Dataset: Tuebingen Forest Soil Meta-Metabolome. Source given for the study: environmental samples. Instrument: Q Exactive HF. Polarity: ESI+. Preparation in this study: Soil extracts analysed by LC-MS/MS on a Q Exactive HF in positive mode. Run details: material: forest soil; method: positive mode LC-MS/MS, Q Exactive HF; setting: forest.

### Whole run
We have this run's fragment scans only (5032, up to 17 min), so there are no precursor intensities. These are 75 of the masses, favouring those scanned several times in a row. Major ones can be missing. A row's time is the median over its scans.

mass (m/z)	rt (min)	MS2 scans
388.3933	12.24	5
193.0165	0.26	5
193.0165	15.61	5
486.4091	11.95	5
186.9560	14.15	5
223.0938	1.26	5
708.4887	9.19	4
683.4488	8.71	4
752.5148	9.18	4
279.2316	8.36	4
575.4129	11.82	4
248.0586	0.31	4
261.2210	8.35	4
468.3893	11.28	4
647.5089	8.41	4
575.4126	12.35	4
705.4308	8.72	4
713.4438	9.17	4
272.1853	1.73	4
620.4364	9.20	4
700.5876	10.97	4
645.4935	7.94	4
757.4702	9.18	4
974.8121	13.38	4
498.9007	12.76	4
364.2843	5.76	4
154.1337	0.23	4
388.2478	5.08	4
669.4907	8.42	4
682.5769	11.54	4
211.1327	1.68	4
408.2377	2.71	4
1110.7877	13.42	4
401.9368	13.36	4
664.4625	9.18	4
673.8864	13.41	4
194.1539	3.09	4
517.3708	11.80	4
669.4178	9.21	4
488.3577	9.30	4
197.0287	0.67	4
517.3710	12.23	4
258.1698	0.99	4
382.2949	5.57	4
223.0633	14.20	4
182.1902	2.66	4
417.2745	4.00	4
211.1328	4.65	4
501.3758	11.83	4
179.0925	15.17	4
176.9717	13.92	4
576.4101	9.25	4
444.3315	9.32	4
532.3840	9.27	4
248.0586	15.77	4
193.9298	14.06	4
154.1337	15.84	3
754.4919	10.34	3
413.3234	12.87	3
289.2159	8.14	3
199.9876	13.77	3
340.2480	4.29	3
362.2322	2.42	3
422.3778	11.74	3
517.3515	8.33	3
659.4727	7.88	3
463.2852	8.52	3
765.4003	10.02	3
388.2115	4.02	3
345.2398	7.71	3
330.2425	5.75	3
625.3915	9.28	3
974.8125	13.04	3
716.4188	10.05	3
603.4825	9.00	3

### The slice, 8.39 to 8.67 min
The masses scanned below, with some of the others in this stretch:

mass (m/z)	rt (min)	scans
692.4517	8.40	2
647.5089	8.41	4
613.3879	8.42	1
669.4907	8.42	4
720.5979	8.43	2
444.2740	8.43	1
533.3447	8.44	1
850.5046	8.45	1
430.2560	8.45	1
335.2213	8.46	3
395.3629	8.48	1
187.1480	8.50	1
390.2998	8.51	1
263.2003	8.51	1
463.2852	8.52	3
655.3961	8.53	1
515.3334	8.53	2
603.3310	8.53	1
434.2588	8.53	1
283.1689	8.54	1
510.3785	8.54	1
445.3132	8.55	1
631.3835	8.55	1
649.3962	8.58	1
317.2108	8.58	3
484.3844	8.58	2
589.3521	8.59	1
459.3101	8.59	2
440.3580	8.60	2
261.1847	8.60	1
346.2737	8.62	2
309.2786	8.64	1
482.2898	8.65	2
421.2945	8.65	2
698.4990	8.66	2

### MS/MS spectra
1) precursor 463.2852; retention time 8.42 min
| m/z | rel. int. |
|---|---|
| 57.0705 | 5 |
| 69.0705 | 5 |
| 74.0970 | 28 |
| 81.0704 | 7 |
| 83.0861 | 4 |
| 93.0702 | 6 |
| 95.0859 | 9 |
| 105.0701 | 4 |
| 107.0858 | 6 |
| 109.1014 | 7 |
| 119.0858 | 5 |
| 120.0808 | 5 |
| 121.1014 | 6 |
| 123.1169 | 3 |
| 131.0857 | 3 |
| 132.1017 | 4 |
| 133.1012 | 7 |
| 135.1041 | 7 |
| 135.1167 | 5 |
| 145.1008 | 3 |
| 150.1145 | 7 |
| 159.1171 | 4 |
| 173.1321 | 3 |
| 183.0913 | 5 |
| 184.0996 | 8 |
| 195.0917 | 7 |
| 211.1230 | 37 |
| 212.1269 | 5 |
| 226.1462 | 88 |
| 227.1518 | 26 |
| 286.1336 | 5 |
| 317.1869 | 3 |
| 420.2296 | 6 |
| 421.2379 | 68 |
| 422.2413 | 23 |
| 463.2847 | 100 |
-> Fragments with one fitting formula: 120.0808 C8H10N+, 119.0858 C9H11+, 109.1014 C8H13+, 107.0858 C8H11+, 95.0859 C7H11+, 93.0702 C7H9+, 81.0704 C6H9+, 74.0970 C4H12N+. Formula: undetermined. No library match.

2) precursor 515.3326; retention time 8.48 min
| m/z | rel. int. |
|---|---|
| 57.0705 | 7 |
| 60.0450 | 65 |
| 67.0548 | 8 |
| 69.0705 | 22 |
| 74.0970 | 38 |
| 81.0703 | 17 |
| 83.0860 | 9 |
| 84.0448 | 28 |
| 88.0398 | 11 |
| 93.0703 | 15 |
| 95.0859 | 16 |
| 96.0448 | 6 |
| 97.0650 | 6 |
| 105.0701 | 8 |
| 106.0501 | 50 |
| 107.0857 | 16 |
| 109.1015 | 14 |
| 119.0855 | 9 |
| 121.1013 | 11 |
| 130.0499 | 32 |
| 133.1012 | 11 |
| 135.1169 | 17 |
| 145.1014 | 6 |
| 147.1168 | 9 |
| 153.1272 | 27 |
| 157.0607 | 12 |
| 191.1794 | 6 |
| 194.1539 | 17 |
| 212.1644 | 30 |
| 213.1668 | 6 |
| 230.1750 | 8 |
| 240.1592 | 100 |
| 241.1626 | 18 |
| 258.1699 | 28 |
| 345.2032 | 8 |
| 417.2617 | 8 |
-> Fragments with one fitting formula: 157.0607 C6H9N2O3+, 153.1272 C10H17O+, 130.0499 C5H8NO3+, 119.0855 C9H11+, 109.1015 C8H13+, 107.0857 C8H11+, 106.0501 C3H8NO3+, 105.0701 C8H9+, 97.0650 C6H9O+, 96.0448 C5H6NO+, 95.0859 C7H11+, 93.0703 C7H9+, 88.0398 C3H6NO2+, 84.0448 C4H6NO+, 83.0860 C6H11+, 81.0703 C6H9+, 74.0970 C4H12N+, 67.0548 C5H7+. Formula: undetermined. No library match.

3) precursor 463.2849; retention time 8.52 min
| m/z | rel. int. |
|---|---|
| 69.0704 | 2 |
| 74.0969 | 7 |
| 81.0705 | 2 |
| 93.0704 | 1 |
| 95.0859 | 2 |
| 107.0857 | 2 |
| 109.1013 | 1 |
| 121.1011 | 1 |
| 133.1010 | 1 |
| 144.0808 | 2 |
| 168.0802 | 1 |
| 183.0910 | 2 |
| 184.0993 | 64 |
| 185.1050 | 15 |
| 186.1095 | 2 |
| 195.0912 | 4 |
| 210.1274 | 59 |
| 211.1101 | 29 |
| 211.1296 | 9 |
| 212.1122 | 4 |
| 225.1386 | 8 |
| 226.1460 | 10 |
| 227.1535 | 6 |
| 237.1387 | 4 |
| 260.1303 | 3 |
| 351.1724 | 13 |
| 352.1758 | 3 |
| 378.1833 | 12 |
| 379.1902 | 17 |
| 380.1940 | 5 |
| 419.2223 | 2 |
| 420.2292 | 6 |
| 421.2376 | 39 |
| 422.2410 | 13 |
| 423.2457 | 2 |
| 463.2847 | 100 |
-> Ion formula probably C31H35N4+.
Assigned peaks: 463.2847 C31H35N4+ (precursor) | 378.1833 C25H22N4+• | 351.1724 C24H21N3+• | 237.1387 C16H17N2+ | 226.1460 C15H18N2+• | 225.1386 C15H17N2+ | 211.1101 C13H13N3+• | 210.1274 C15H16N+ | 195.0912 C13H11N2+ | 184.0993 C12H12N2+• | 74.0969 C4H12N+

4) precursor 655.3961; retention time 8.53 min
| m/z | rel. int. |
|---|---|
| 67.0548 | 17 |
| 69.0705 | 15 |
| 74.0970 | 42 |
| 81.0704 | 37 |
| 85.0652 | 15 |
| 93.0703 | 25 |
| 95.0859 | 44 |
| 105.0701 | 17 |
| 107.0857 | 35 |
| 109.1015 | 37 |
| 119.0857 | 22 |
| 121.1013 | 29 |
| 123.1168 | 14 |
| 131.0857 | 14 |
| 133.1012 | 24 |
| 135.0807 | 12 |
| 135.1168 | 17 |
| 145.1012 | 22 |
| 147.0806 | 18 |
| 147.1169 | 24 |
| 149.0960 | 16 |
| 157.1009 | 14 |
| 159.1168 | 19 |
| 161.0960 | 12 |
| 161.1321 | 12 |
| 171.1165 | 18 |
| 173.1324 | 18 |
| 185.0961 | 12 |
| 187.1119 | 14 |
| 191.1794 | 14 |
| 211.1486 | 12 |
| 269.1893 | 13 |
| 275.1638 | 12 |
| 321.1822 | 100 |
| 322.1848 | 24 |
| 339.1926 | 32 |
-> The ion is C40H56NaO6+. This ion alone may not settle the call.
Assigned peaks: 339.1926 C20H28NaO3+ | 321.1822 C20H26NaO2+ | 275.1638 C17H23O3+ | 211.1486 C16H19+ | 191.1794 C14H23+ | 187.1119 C13H15O+ | 185.0961 C13H13O+ | 161.1321 C12H17+ | 161.0960 C11H13O+ | 135.0807 C9H11O+ | 119.0857 C9H11+ | 109.1015 C8H13+ | 107.0857 C8H11+ | 105.0701 C8H9+ | 95.0859 C7H11+ | 93.0703 C7H9+ | 85.0652 C5H9O+ | 81.0704 C6H9+ | 69.0705 C5H9+ | 67.0548 C5H7+

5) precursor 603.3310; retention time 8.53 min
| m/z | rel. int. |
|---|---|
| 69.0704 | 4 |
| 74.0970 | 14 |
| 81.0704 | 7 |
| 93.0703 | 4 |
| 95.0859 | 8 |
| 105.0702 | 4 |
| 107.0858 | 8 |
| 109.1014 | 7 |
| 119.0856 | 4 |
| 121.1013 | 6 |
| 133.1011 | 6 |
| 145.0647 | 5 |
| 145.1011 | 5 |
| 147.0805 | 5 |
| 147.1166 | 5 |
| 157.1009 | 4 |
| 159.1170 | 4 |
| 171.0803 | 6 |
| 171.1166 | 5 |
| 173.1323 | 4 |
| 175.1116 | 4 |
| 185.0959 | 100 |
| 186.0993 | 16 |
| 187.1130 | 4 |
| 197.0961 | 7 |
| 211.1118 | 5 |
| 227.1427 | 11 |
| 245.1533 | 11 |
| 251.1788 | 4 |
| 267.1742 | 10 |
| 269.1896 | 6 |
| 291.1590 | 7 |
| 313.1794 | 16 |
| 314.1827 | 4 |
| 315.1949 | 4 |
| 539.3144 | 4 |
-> Fragments with one fitting formula: 171.0803 C12H11O+, 145.0647 C10H9O+, 109.1014 C8H13+, 107.0858 C8H11+, 95.0859 C7H11+, 81.0704 C6H9+, 74.0970 C4H12N+. Formula: undetermined. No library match.

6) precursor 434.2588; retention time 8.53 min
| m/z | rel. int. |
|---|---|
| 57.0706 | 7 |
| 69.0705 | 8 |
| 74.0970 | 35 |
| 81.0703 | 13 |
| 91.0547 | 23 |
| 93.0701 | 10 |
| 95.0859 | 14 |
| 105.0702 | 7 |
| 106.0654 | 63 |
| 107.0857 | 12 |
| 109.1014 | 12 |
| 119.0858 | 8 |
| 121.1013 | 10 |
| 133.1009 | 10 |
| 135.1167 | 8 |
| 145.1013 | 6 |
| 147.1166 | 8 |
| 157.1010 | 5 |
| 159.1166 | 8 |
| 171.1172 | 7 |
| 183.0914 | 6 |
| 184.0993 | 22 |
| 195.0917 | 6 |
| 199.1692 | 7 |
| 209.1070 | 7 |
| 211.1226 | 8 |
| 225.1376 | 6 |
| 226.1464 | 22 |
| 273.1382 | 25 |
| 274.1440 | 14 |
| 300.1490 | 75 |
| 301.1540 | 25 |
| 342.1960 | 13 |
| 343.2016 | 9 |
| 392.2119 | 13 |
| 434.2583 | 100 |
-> Ion formula probably C30H32N3+.
Assigned peaks: 434.2583 C30H32N3+ (precursor) | 392.2119 C27H26N3+ (C3H6 lost) | 342.1960 C23H24N3+ (C7H8 lost) | 300.1490 C20H18N3+ (C10H14 lost) | 273.1382 C19H17N2+ (C11H15N lost) | 226.1464 C15H18N2+• | 211.1226 C14H15N2+ | 209.1070 C14H13N2+ | 195.0917 C13H11N2+ | 184.0993 C12H12N2+• | 183.0914 C12H11N2+ | 119.0858 C9H11+ | 109.1014 C8H13+ | 107.0857 C8H11+ | 106.0654 C7H8N+ | 105.0702 C8H9+ | 95.0859 C7H11+ | 93.0701 C7H9+ | 91.0547 C7H7+ | 81.0703 C6H9+ | 74.0970 C4H12N+ | 69.0705 C5H9+ | 57.0706 C4H9+
Candidates for C30H31N3 [M+H]+, with the chance of each: CC(C)(C)C1=CCC(C2NN=C(c3ccc(-c4ccccc4)cc3)N2c2ccccc2)C=C1: 0.38 | not listed: 0.62

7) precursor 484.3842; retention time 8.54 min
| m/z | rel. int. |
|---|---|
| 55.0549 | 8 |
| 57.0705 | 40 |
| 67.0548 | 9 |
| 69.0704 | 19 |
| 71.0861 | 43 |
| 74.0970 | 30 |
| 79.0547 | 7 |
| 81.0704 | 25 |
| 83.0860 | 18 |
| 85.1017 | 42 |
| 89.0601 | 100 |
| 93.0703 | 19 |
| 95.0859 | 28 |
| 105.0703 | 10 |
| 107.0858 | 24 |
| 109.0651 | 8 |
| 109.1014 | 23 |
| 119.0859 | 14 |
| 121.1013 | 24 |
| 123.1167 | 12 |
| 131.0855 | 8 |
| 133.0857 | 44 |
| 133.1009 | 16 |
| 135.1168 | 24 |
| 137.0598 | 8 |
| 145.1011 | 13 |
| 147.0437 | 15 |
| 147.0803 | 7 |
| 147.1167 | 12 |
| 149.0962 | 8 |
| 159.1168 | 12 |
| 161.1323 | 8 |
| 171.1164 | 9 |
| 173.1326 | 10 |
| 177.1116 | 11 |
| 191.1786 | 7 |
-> The ion is C24H54NO8+. Likely class: Organooxygen compounds. This scan alone may not settle the call.
Assigned peaks: 177.1116 C8H17O4+ | 161.1323 C12H17+ | 147.0437 C9H7O2+ | 137.0598 C8H9O2+ | 119.0859 C9H11+ | 109.1014 C8H13+ | 109.0651 C7H9O+ | 107.0858 C8H11+ | 105.0703 C8H9+ | 95.0859 C7H11+ | 93.0703 C7H9+ | 89.0601 C4H9O2+ | 85.1017 C6H13+ | 83.0860 C6H11+ | 81.0704 C6H9+ | 79.0547 C6H7+ | 71.0861 C5H11+ | 69.0704 C5H9+ | 67.0548 C5H7+ | 57.0705 C4H9+ | 55.0549 C4H7+

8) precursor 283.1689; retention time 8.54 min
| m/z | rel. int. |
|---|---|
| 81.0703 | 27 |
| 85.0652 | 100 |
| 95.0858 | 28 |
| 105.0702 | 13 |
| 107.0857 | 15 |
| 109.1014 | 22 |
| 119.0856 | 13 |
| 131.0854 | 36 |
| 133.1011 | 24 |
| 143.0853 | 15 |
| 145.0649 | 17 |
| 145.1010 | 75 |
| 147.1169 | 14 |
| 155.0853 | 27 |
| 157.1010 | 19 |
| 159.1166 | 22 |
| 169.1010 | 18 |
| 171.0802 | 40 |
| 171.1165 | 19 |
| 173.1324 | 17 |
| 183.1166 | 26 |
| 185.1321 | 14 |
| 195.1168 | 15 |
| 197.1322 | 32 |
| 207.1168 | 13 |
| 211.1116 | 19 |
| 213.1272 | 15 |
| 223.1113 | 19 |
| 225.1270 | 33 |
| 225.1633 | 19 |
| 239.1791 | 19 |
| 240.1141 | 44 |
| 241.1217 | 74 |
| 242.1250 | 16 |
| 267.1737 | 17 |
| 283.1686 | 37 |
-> The ion is C19H23O2+.
Assigned peaks: 283.1686 C19H23O2+ (precursor) | 241.1217 C16H17O2+ (C3H6 lost) | 240.1141 C16H16O2+• | 239.1791 C18H23+ (CO2 lost) | 225.1633 C17H21+ (C2H2O2 lost) | 225.1270 C16H17O+ (C3H6O lost) | 223.1113 C16H15O+ (C3H8O lost) | 213.1272 C15H17O+ (C4H6O lost) | 211.1116 C15H15O+ (C4H8O lost) | 207.1168 C16H15+ (C3H8O2 lost) | 197.1322 C15H17+ (C4H6O2 lost) | 195.1168 C15H15+ (C4H8O2 lost) | 185.1321 C14H17+ (C5H6O2 lost) | 183.1166 C14H15+ (C5H8O2 lost) | 171.0802 C12H11O+ (C7H12O lost) | 169.1010 C13H13+ (C6H10O2 lost) | 155.0853 C12H11+ (C7H12O2 lost) | 145.0649 C10H9O+ (C9H14O lost) | 143.0853 C11H11+ (C8H12O2 lost) | 119.0856 C9H11+ (C10H12O2 lost) | 109.1014 C8H13+ (C11H10O2 lost) | 107.0857 C8H11+ (C11H12O2 lost) | 105.0702 C8H9+ (C11H14O2 lost) | 95.0858 C7H11+ (C12H12O2 lost) | 85.0652 C5H9O+ (C14H14O lost) | 81.0703 C6H9+
Candidates for C19H22O2 [M+H]+, with the chance of each: 12-hydroxy-1-oxo-20-norabieta-5(10),6,8,11,13-pentaene, CC(C)c1cc2ccc3c(c2cc1O)C(=O)CCC3(C)C: 0.07 | CC1=C2C=Cc3c(ccc(C(C)C)c3O)C2(C)CCC1=O (in silico): 0.05 | not listed: 0.88

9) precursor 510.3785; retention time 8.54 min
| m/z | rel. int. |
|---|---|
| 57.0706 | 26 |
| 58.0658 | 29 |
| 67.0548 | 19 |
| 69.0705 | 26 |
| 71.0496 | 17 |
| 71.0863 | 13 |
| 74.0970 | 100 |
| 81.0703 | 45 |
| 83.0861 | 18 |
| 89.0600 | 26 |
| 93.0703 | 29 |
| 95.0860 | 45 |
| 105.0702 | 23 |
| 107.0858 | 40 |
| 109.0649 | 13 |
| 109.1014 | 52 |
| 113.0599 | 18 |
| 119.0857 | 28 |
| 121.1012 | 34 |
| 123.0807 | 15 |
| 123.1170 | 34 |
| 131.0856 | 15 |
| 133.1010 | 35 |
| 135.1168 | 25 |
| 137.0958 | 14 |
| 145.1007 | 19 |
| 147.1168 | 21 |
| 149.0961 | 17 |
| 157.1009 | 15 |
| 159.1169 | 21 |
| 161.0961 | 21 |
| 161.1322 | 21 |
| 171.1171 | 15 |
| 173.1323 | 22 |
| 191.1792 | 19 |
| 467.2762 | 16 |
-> Ion formula probably C29H52NO6+.
Assigned peaks: 191.1792 C14H23+ | 161.1322 C12H17+ | 161.0961 C11H13O+ | 137.0958 C9H13O+ | 123.0807 C8H11O+ | 119.0857 C9H11+ | 113.0599 C6H9O2+ | 109.1014 C8H13+ | 109.0649 C7H9O+ | 107.0858 C8H11+ | 105.0702 C8H9+ | 95.0860 C7H11+ | 93.0703 C7H9+ | 83.0861 C6H11+ | 81.0703 C6H9+ | 71.0863 C5H11+ | 71.0496 C4H7O+ | 69.0705 C5H9+ | 67.0548 C5H7+ | 57.0706 C4H9+

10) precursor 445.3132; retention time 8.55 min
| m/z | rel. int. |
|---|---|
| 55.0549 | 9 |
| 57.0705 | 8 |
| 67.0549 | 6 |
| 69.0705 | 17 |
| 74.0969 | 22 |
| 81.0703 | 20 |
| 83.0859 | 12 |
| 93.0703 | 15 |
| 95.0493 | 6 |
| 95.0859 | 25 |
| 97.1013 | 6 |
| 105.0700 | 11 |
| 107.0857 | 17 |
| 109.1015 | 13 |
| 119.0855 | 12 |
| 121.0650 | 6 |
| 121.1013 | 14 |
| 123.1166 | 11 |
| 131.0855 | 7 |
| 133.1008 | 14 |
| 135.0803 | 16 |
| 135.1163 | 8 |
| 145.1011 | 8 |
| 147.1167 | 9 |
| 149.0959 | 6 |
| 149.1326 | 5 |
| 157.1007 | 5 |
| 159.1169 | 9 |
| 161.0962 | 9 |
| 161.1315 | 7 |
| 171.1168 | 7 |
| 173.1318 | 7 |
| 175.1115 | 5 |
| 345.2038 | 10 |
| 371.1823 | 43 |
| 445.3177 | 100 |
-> Fragments with one fitting formula: 149.1326 C11H17+, 135.0803 C9H11O+, 121.0650 C8H9O+, 119.0855 C9H11+, 109.1015 C8H13+, 107.0857 C8H11+, 105.0700 C8H9+, 97.1013 C7H13+, 95.0859 C7H11+, 95.0493 C6H7O+, 93.0703 C7H9+, 83.0859 C6H11+, 81.0703 C6H9+, 74.0969 C4H12N+. Formula: undetermined. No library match.

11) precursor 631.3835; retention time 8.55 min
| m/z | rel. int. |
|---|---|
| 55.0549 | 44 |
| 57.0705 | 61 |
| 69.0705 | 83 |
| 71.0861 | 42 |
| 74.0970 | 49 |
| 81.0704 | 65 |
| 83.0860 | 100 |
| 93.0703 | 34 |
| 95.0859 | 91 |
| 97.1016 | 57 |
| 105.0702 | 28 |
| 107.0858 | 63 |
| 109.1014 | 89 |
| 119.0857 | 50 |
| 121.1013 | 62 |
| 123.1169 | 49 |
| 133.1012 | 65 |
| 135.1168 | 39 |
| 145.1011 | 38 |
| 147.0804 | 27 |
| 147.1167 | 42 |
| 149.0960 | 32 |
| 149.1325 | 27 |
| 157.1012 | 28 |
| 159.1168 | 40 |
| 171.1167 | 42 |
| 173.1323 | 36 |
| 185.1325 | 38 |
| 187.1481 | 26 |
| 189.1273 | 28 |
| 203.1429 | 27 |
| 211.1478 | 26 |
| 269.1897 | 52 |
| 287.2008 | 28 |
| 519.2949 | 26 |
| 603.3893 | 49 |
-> Neutral losses: CO to 603.3893. Fragments with one fitting formula: 149.1325 C11H17+, 119.0857 C9H11+, 109.1014 C8H13+, 107.0858 C8H11+, 105.0702 C8H9+, 97.1016 C7H13+, 95.0859 C7H11+, 93.0703 C7H9+, 83.0860 C6H11+, 81.0704 C6H9+, 74.0970 C4H12N+, 71.0861 C5H11+. Formula: undetermined. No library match.

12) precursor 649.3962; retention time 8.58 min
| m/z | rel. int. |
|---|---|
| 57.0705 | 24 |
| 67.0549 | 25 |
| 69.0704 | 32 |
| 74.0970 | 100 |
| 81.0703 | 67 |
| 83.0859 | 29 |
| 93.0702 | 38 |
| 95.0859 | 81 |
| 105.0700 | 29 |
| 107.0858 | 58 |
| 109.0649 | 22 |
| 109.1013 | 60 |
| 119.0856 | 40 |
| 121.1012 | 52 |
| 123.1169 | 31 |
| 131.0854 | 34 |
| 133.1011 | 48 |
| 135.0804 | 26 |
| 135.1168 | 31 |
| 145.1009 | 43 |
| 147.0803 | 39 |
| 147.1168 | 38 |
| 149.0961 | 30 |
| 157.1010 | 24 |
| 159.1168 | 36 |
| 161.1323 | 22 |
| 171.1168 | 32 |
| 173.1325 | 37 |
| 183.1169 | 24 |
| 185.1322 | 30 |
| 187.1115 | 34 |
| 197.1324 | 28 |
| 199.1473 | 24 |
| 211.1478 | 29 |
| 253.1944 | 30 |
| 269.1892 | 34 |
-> Fragments with one fitting formula: 161.1323 C12H17+, 135.0804 C9H11O+, 119.0856 C9H11+, 109.1013 C8H13+, 109.0649 C7H9O+, 107.0858 C8H11+, 105.0700 C8H9+, 95.0859 C7H11+, 93.0702 C7H9+, 83.0859 C6H11+, 81.0703 C6H9+, 74.0970 C4H12N+, 69.0704 C5H9+. Formula: undetermined. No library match.

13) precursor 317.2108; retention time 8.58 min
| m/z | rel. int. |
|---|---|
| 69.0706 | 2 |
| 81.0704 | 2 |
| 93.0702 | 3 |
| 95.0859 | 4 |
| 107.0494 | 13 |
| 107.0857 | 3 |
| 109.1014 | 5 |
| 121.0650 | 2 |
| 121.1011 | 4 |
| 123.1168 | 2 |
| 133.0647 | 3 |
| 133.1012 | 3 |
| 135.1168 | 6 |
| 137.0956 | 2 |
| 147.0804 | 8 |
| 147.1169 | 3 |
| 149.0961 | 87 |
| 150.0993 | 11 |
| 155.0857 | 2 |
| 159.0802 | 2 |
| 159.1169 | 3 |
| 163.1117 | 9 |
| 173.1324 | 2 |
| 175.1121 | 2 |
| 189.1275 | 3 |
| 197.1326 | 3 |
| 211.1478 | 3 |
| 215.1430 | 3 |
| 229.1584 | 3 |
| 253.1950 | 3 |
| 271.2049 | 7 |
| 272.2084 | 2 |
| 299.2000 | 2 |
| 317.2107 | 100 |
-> The ion is C20H29O3+. Likely class: Prenol lipids.
Assigned peaks: 317.2107 C20H29O3+ (precursor) | 163.1117 C11H15O+ (C9H14O2 lost) | 109.1014 C8H13+ | 107.0494 C7H7O+ | 95.0859 C7H11+

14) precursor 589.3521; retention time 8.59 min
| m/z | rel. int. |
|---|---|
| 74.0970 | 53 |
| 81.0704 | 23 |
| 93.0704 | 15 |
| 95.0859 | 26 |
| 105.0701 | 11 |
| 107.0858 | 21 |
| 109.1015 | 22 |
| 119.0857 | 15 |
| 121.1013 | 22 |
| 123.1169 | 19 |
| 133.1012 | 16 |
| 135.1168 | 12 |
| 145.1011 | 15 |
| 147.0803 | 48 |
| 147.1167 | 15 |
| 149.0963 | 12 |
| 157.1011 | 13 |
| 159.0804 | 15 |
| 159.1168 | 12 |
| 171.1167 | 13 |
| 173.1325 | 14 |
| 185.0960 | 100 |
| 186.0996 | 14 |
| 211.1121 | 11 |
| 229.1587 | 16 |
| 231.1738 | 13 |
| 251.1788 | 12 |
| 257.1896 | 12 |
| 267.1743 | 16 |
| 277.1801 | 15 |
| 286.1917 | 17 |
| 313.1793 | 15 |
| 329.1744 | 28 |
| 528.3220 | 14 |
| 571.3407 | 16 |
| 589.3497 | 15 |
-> Fragments with one fitting formula: 159.0804 C11H11O+, 119.0857 C9H11+, 109.1015 C8H13+, 107.0858 C8H11+, 105.0701 C8H9+, 95.0859 C7H11+, 93.0704 C7H9+, 81.0704 C6H9+, 74.0970 C4H12N+. Formula: undetermined. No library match.

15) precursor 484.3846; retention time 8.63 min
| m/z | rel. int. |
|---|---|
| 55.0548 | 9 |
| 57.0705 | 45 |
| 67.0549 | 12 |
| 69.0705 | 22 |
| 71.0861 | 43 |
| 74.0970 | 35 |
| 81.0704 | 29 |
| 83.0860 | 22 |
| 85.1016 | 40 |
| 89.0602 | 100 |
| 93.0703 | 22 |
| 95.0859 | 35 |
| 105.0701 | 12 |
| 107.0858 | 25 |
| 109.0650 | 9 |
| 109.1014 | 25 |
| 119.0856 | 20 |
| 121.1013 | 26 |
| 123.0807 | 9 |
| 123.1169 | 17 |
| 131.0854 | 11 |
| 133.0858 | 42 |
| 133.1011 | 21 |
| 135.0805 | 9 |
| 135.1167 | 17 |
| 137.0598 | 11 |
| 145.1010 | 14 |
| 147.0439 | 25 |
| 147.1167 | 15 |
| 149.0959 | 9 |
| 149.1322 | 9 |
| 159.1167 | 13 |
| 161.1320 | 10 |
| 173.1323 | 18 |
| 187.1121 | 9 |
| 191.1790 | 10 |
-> Ion formula probably C24H54NO8+.
Assigned peaks: 191.1790 C14H23+ | 187.1121 C13H15O+ | 161.1320 C12H17+ | 149.1322 C11H17+ | 147.0439 C9H7O2+ | 137.0598 C8H9O2+ | 135.0805 C9H11O+ | 123.0807 C8H11O+ | 119.0856 C9H11+ | 109.1014 C8H13+ | 109.0650 C7H9O+ | 107.0858 C8H11+ | 105.0701 C8H9+ | 95.0859 C7H11+ | 93.0703 C7H9+ | 89.0602 C4H9O2+ | 85.1016 C6H13+ | 83.0860 C6H11+ | 81.0704 C6H9+ | 71.0861 C5H11+ | 69.0705 C5H9+ | 67.0549 C5H7+ | 57.0705 C4H9+ | 55.0548 C4H7+

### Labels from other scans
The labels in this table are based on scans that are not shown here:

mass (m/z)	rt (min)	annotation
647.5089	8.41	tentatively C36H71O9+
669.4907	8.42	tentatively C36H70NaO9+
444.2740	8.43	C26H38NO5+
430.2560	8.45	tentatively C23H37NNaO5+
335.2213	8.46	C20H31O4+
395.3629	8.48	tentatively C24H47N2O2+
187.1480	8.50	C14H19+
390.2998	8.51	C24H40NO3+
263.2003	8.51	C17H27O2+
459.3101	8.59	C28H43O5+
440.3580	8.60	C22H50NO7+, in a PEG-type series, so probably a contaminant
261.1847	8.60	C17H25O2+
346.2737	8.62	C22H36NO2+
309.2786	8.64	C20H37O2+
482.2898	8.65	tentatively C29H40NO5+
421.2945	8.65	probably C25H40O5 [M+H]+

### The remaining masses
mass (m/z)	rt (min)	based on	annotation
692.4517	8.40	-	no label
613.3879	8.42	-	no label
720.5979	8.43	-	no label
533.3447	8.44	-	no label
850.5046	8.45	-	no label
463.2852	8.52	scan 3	tentatively C31H35N4+
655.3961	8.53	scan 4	probably C40H56NaO6+
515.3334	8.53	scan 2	no label
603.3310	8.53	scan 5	no label
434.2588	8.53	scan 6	tentatively C30H32N3+
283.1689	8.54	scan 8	C19H23O2+
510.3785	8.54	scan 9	tentatively C29H52NO6+
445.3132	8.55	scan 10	no label
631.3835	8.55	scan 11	no label
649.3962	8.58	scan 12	no label
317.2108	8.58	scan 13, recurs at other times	C20H29O3+ (perhaps background, or a peak's tail)
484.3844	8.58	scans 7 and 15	probably C24H54NO8+, in a PEG-type series, so probably a contaminant
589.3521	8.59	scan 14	no label
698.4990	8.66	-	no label